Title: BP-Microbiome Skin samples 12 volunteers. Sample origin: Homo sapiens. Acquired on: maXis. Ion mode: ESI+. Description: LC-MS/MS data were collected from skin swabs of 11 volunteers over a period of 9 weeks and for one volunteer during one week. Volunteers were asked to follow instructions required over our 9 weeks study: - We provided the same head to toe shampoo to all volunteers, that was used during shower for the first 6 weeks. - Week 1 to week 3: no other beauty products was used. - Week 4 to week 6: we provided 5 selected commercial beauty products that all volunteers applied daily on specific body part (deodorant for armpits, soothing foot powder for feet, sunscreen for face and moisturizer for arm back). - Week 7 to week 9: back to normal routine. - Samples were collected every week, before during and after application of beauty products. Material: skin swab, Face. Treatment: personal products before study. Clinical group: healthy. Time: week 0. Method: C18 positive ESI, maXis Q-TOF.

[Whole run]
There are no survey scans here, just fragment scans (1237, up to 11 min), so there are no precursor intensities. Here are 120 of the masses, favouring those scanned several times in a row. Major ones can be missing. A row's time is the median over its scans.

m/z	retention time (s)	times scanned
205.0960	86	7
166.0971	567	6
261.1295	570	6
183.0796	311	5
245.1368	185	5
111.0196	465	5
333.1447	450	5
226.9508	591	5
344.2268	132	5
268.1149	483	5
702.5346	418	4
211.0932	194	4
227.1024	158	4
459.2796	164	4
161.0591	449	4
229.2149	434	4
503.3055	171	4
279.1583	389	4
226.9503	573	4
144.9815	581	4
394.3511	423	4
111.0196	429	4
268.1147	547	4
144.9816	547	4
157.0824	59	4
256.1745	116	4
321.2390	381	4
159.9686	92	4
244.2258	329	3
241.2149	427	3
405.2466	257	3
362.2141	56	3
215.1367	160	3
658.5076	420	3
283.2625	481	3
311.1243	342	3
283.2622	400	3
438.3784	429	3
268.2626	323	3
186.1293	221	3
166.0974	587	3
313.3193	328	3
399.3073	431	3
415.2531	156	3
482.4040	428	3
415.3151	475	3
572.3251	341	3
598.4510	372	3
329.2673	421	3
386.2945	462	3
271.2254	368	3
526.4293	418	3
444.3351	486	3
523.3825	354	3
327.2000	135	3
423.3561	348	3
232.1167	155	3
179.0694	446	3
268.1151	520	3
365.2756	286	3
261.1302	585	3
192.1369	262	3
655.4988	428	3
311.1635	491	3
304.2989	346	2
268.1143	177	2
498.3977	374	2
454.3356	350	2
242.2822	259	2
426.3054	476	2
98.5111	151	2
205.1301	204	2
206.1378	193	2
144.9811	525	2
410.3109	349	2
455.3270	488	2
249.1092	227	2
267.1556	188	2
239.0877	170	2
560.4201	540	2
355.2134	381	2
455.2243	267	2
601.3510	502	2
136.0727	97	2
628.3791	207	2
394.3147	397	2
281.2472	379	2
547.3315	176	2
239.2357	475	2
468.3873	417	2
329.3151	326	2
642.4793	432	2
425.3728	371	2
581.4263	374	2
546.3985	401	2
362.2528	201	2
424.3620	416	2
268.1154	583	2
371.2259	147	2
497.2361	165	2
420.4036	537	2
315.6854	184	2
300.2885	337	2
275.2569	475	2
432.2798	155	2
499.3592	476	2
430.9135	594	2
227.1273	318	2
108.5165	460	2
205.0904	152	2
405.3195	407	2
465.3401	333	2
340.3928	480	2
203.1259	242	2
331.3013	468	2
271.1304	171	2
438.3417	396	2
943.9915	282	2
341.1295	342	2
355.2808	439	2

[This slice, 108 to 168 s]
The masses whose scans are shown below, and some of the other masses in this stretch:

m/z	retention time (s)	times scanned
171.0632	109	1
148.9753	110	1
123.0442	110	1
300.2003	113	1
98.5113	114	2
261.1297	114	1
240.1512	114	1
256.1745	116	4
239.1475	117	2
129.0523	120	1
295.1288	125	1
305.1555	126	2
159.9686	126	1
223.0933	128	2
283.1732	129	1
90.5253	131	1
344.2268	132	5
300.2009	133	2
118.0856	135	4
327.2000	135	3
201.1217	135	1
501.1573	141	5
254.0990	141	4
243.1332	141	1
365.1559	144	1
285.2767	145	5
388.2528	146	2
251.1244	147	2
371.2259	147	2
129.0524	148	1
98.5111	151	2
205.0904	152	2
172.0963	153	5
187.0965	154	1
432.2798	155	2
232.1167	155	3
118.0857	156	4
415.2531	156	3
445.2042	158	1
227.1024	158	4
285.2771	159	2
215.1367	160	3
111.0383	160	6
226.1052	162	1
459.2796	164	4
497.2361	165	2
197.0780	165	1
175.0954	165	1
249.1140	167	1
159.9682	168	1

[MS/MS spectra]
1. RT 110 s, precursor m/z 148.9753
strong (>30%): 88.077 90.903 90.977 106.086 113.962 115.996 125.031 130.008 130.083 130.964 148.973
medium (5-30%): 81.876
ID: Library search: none. Formula: undetermined. Losses from the precursor: H2O to 130.964.

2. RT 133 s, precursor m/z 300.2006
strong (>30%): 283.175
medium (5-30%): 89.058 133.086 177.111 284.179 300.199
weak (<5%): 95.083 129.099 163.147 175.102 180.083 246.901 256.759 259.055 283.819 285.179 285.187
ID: Tentative composition C12H30NO7+. Another ion of the same compound would help confirm this.
Peak formulas, by exact mass:
- 89.058 = C4H9O2+
- 133.086 = C6H13O3+
- 283.175 = C12H27O7+
- 300.199 = C12H30NO7+ precursor

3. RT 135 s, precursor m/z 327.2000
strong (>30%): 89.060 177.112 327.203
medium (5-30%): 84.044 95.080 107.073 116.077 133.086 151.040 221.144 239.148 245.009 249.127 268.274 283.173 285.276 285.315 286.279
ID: Tentatively heptaethylene glycol, OCCOCCOCCOCCOCCOCCOCCO (C14H30O8, [M+H]+). Much of the strong signal is not assigned to this ion.

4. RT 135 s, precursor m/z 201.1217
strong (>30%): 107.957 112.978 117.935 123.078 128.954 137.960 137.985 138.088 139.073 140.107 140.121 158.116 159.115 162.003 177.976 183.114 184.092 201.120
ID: The ion is C9H17N2O3+. This scan alone may not settle the call. Much of the strong signal is not assigned to this ion.

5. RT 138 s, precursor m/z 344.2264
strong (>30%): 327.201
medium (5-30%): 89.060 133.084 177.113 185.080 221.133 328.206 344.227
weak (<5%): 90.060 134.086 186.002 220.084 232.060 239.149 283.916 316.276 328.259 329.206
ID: Comes out with scan 3, and the two masses fit one molecule, C14H30O8, as [M+H]+ there and [M+NH4]+ here. Without that clue: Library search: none. Tentative formulas, best first: C18H34NO3S+, score 0.22. Losses from the precursor: NH3 to 327.201. Small ions: 89.060 C4H9O2+.

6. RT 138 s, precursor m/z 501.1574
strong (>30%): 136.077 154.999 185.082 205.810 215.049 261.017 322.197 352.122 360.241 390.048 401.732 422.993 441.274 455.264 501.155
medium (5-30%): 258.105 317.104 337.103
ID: The ion is C20H30NaO13+. Another ion of the same compound would help confirm this. Much of the strong signal is not assigned to this ion.

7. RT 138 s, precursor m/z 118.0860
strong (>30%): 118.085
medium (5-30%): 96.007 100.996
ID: Tentative composition C5H12NO2+.

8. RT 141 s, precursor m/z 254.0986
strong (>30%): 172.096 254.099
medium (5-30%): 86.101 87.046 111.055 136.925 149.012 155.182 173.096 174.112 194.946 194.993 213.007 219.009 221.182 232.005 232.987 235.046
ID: Tentative composition C10H17NNaO5+. Another ion of the same compound would help confirm this. Much of the strong signal is not assigned to this ion.

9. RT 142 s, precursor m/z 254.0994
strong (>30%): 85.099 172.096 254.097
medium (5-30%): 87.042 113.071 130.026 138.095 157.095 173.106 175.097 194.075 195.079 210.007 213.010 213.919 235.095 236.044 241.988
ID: Tentative composition C10H17NNaO5+. Another ion of the same compound would help confirm this.

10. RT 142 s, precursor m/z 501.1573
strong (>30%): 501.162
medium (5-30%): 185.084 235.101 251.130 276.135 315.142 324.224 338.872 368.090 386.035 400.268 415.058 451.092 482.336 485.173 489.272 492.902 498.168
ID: Tentative composition C20H30NaO13+. Another ion of the same compound would help confirm this. Much of the strong signal is not assigned to this ion.

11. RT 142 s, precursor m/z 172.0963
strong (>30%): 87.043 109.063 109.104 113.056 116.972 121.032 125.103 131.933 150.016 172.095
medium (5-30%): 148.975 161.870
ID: Tentative composition C8H14NO3+. Another ion of the same compound would help confirm this. Much of the strong signal is not assigned to this ion.

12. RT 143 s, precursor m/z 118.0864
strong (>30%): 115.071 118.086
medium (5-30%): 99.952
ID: The ion is C5H12NO2+. This scan alone may not settle the call.

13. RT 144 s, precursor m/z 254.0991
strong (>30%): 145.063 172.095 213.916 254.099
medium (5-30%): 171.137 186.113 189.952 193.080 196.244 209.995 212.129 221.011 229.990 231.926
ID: Tentative composition C10H17NNaO5+. Another ion of the same compound would help confirm this.

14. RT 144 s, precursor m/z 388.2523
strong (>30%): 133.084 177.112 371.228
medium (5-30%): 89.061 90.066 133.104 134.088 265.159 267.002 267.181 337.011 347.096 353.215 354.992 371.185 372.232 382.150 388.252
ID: [M+NH4]+ of C16H34O9; probably Octaethylene glycol, OCCOCCOCCOCCOCCOCCOCCOCCO or a near isomer. Much of the strong signal is not assigned to this ion.

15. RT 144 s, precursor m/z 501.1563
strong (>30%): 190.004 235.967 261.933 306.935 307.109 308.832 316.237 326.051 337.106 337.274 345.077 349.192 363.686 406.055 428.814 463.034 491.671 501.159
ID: Tentative composition C20H30NaO13+. Another ion of the same compound would help confirm this. Much of the strong signal is not assigned to this ion.

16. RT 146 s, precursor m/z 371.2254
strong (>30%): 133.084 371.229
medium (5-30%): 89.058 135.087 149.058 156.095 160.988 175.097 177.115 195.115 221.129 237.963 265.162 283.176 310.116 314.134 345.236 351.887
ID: Elutes with scan 14, and the two masses fit one molecule, C16H34O9, as [M+NH4]+ there and [M+H]+ here. That would make the ion C16H35O9+.

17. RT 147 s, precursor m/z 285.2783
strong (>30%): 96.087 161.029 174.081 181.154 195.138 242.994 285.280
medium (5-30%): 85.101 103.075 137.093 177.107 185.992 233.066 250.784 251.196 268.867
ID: The ion is C18H37O2+. This scan alone may not settle the call. Much of the strong signal is not assigned to this ion.

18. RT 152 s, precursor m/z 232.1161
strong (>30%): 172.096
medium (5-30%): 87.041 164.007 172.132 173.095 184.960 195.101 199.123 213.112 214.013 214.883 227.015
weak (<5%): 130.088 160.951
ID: Likely formula C10H17NO5 ([M+H]+, ion C10H18NO5+). This scan alone may not settle the call.
Peak formulas, by exact mass:
- 172.096 = C8H14NO3+
Structure candidates for C10H17NO5 [M+H]+, most likely first:
- 0.28 2-[acetyl(2-acetyloxyethyl)amino]ethyl acetate, CC(=O)OCCN(CCOC(C)=O)C(C)=O
- 0.72 not listed

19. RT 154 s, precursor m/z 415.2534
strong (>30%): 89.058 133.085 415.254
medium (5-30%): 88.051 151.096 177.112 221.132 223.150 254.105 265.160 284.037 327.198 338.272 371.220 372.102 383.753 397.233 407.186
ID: [M+H]+ of C18H38O10; a weak lead is Nonaethylene glycol, OCCOCCOCCOCCOCCOCCOCCOCCOCCO or something close to it.

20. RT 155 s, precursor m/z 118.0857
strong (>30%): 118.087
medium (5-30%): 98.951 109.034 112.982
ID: The ion is C5H12NO2+. This scan alone may not settle the call.

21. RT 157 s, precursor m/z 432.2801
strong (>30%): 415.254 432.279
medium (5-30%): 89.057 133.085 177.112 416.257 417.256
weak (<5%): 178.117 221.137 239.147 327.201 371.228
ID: Elutes with scan 19, and together they fit one molecule, C18H38O10, as [M+H]+ there and [M+NH4]+ here. [M+NH4]+ of C18H38O10, probably Nonaethylene glycol, OCCOCCOCCOCCOCCOCCOCCOCCOCCO.
Peak formulas, by exact mass:
- 133.085 = C6H13O3+ (*CCOCCOCCO)
- 177.112 = C8H17O4+ (*CCOCCOCCOCCO)
- 221.137 = C10H21O5+ (*CCOCCOCCOCCOCCO)
- 415.254 = C18H39O10+
- 432.279 = C18H42NO10+ precursor
Structure candidates for C18H38O10 [M+NH4]+, most likely first:
- 0.85 Nonaethylene glycol, OCCOCCOCCOCCOCCOCCOCCOCCOCCO
- 0.15 not listed

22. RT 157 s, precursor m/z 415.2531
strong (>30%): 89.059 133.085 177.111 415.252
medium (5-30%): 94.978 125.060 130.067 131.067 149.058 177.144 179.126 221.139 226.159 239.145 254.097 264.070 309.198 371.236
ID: Comes out with scan 21, and together they fit one molecule, C18H38O10, as [M+NH4]+ there and [M+H]+ here. [M+H]+ of C18H38O10, probably Nonaethylene glycol, OCCOCCOCCOCCOCCOCCOCCOCCOCCO.

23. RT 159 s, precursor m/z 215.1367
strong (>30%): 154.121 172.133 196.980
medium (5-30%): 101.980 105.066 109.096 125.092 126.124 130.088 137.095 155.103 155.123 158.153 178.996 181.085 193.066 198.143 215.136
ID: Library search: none. Formula: undetermined.

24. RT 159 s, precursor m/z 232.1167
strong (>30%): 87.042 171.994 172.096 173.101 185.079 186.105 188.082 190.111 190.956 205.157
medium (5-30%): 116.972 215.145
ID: Tentative composition C10H18NO5+. This scan alone may not settle the call. Much of the strong signal is not assigned to this ion.

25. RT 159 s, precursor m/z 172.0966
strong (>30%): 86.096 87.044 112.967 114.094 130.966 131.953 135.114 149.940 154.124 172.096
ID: Tentative composition C8H14NO3+.

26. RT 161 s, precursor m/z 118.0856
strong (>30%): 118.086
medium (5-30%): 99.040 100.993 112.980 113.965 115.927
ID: Tentative composition C5H12NO2+. This scan alone may not settle the call.

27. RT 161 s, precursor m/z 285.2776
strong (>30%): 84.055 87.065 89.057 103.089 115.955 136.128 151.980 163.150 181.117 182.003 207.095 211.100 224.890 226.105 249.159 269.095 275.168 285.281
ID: Tentative composition C18H37O2+. This scan alone may not settle the call. Much of the strong signal is not assigned to this ion.

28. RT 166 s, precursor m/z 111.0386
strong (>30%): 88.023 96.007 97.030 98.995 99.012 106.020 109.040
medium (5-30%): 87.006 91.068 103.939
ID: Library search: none. Formula: undetermined.

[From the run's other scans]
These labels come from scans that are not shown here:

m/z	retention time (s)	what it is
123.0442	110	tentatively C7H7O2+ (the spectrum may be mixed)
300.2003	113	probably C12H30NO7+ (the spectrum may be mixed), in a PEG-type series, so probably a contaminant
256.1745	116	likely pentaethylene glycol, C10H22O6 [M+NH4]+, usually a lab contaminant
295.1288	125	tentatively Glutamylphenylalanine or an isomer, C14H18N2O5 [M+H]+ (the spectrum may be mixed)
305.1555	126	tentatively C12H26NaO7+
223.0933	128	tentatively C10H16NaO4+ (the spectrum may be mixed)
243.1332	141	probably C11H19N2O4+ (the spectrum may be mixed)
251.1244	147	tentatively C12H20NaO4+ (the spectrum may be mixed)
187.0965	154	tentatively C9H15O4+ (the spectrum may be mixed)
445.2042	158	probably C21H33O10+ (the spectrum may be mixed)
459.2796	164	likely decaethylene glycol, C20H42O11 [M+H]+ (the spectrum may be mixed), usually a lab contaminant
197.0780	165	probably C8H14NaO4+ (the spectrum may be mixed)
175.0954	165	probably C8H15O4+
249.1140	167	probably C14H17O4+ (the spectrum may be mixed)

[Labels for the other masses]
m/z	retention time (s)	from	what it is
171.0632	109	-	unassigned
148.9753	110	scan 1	unassigned
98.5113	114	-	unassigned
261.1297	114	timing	probably [M+Na]+ of the molecule that gives 256.1745 (likely pentaethylene glycol), usually a lab contaminant
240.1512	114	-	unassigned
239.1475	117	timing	probably [M+H]+ of the molecule that gives 256.1745 (likely pentaethylene glycol), usually a lab contaminant
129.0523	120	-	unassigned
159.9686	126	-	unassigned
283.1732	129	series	probably an ethoxylated polymer, in a series with steps of C2H4O
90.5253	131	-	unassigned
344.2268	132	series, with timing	probably [M+NH4]+ of the molecule that gives 327.2000 (tentatively heptaethylene glycol), usually a lab contaminant
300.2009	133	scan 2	tentatively C12H30NO7+, in a PEG-type series, so probably a contaminant
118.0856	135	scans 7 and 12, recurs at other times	tentatively C5H12NO2+ (perhaps background, or a peak's tail)
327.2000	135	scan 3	tentatively heptaethylene glycol, C14H30O8 [M+H]+ (the spectrum may be mixed), usually a lab contaminant
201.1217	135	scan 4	probably C9H17N2O3+ (the spectrum may be mixed)
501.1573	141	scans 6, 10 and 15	probably C20H30NaO13+ (the spectrum may be mixed)
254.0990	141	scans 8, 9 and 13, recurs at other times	tentatively C10H17NNaO5+ (the spectrum may be mixed) (perhaps background, or a peak's tail)
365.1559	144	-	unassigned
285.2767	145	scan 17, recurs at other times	probably C18H37O2+ (the spectrum may be mixed) (perhaps background, or a peak's tail)
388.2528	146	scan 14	likely Octaethylene glycol or an isomer, C16H34O9 [M+NH4]+ (the spectrum may be mixed), usually a lab contaminant
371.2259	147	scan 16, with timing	probably [M+H]+ of the molecule that gives 388.2528 (likely Octaethylene glycol or an isomer), usually a lab contaminant
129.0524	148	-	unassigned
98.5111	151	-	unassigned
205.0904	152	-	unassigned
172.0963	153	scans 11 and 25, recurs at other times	tentatively C8H14NO3+ (the spectrum may be mixed) (perhaps background, or a peak's tail)
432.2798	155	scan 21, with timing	probably [M+NH4]+ of the molecule that gives 415.2531 (likely Nonaethylene glycol), usually a lab contaminant
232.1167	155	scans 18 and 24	probably C10H17NO5 [M+H]+
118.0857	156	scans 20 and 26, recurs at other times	probably C5H12NO2+ (perhaps background, or a peak's tail)
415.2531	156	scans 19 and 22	likely Nonaethylene glycol, C18H38O10 [M+H]+, usually a lab contaminant
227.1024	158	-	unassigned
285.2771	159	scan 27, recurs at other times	tentatively C18H37O2+ (the spectrum may be mixed) (perhaps background, or a peak's tail)
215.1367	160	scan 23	unassigned
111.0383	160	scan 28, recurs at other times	unassigned (perhaps background, or a peak's tail)
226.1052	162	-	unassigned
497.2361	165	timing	probably [M+K]+ of the molecule that gives 459.2796 (likely decaethylene glycol), usually a lab contaminant
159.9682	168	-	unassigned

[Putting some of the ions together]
- At 116 s, 3 masses probably come from one molecule, likely pentaethylene glycol (C10H22O6), usually a lab contaminant: 256.1745 [M+NH4]+, 239.1475 [M+H]+ and 261.1297 [M+Na]+.
- At 135 s, 2 masses probably come from one molecule, tentatively heptaethylene glycol (C14H30O8), usually a lab contaminant: 327.2000 [M+H]+ and 344.2268 [M+NH4]+.
- At 146 s, 2 masses probably come from one molecule, likely Octaethylene glycol or an isomer (C16H34O9), usually a lab contaminant: 388.2528 [M+NH4]+ and 371.2259 [M+H]+.
- At 156 s, 2 masses probably come from one molecule, likely Nonaethylene glycol (C18H38O10), usually a lab contaminant: 415.2531 [M+H]+ and 432.2798 [M+NH4]+.
- At 164 s, 2 masses probably come from one molecule, likely decaethylene glycol (C20H42O11), usually a lab contaminant: 459.2796 [M+H]+ and 497.2361 [M+K]+.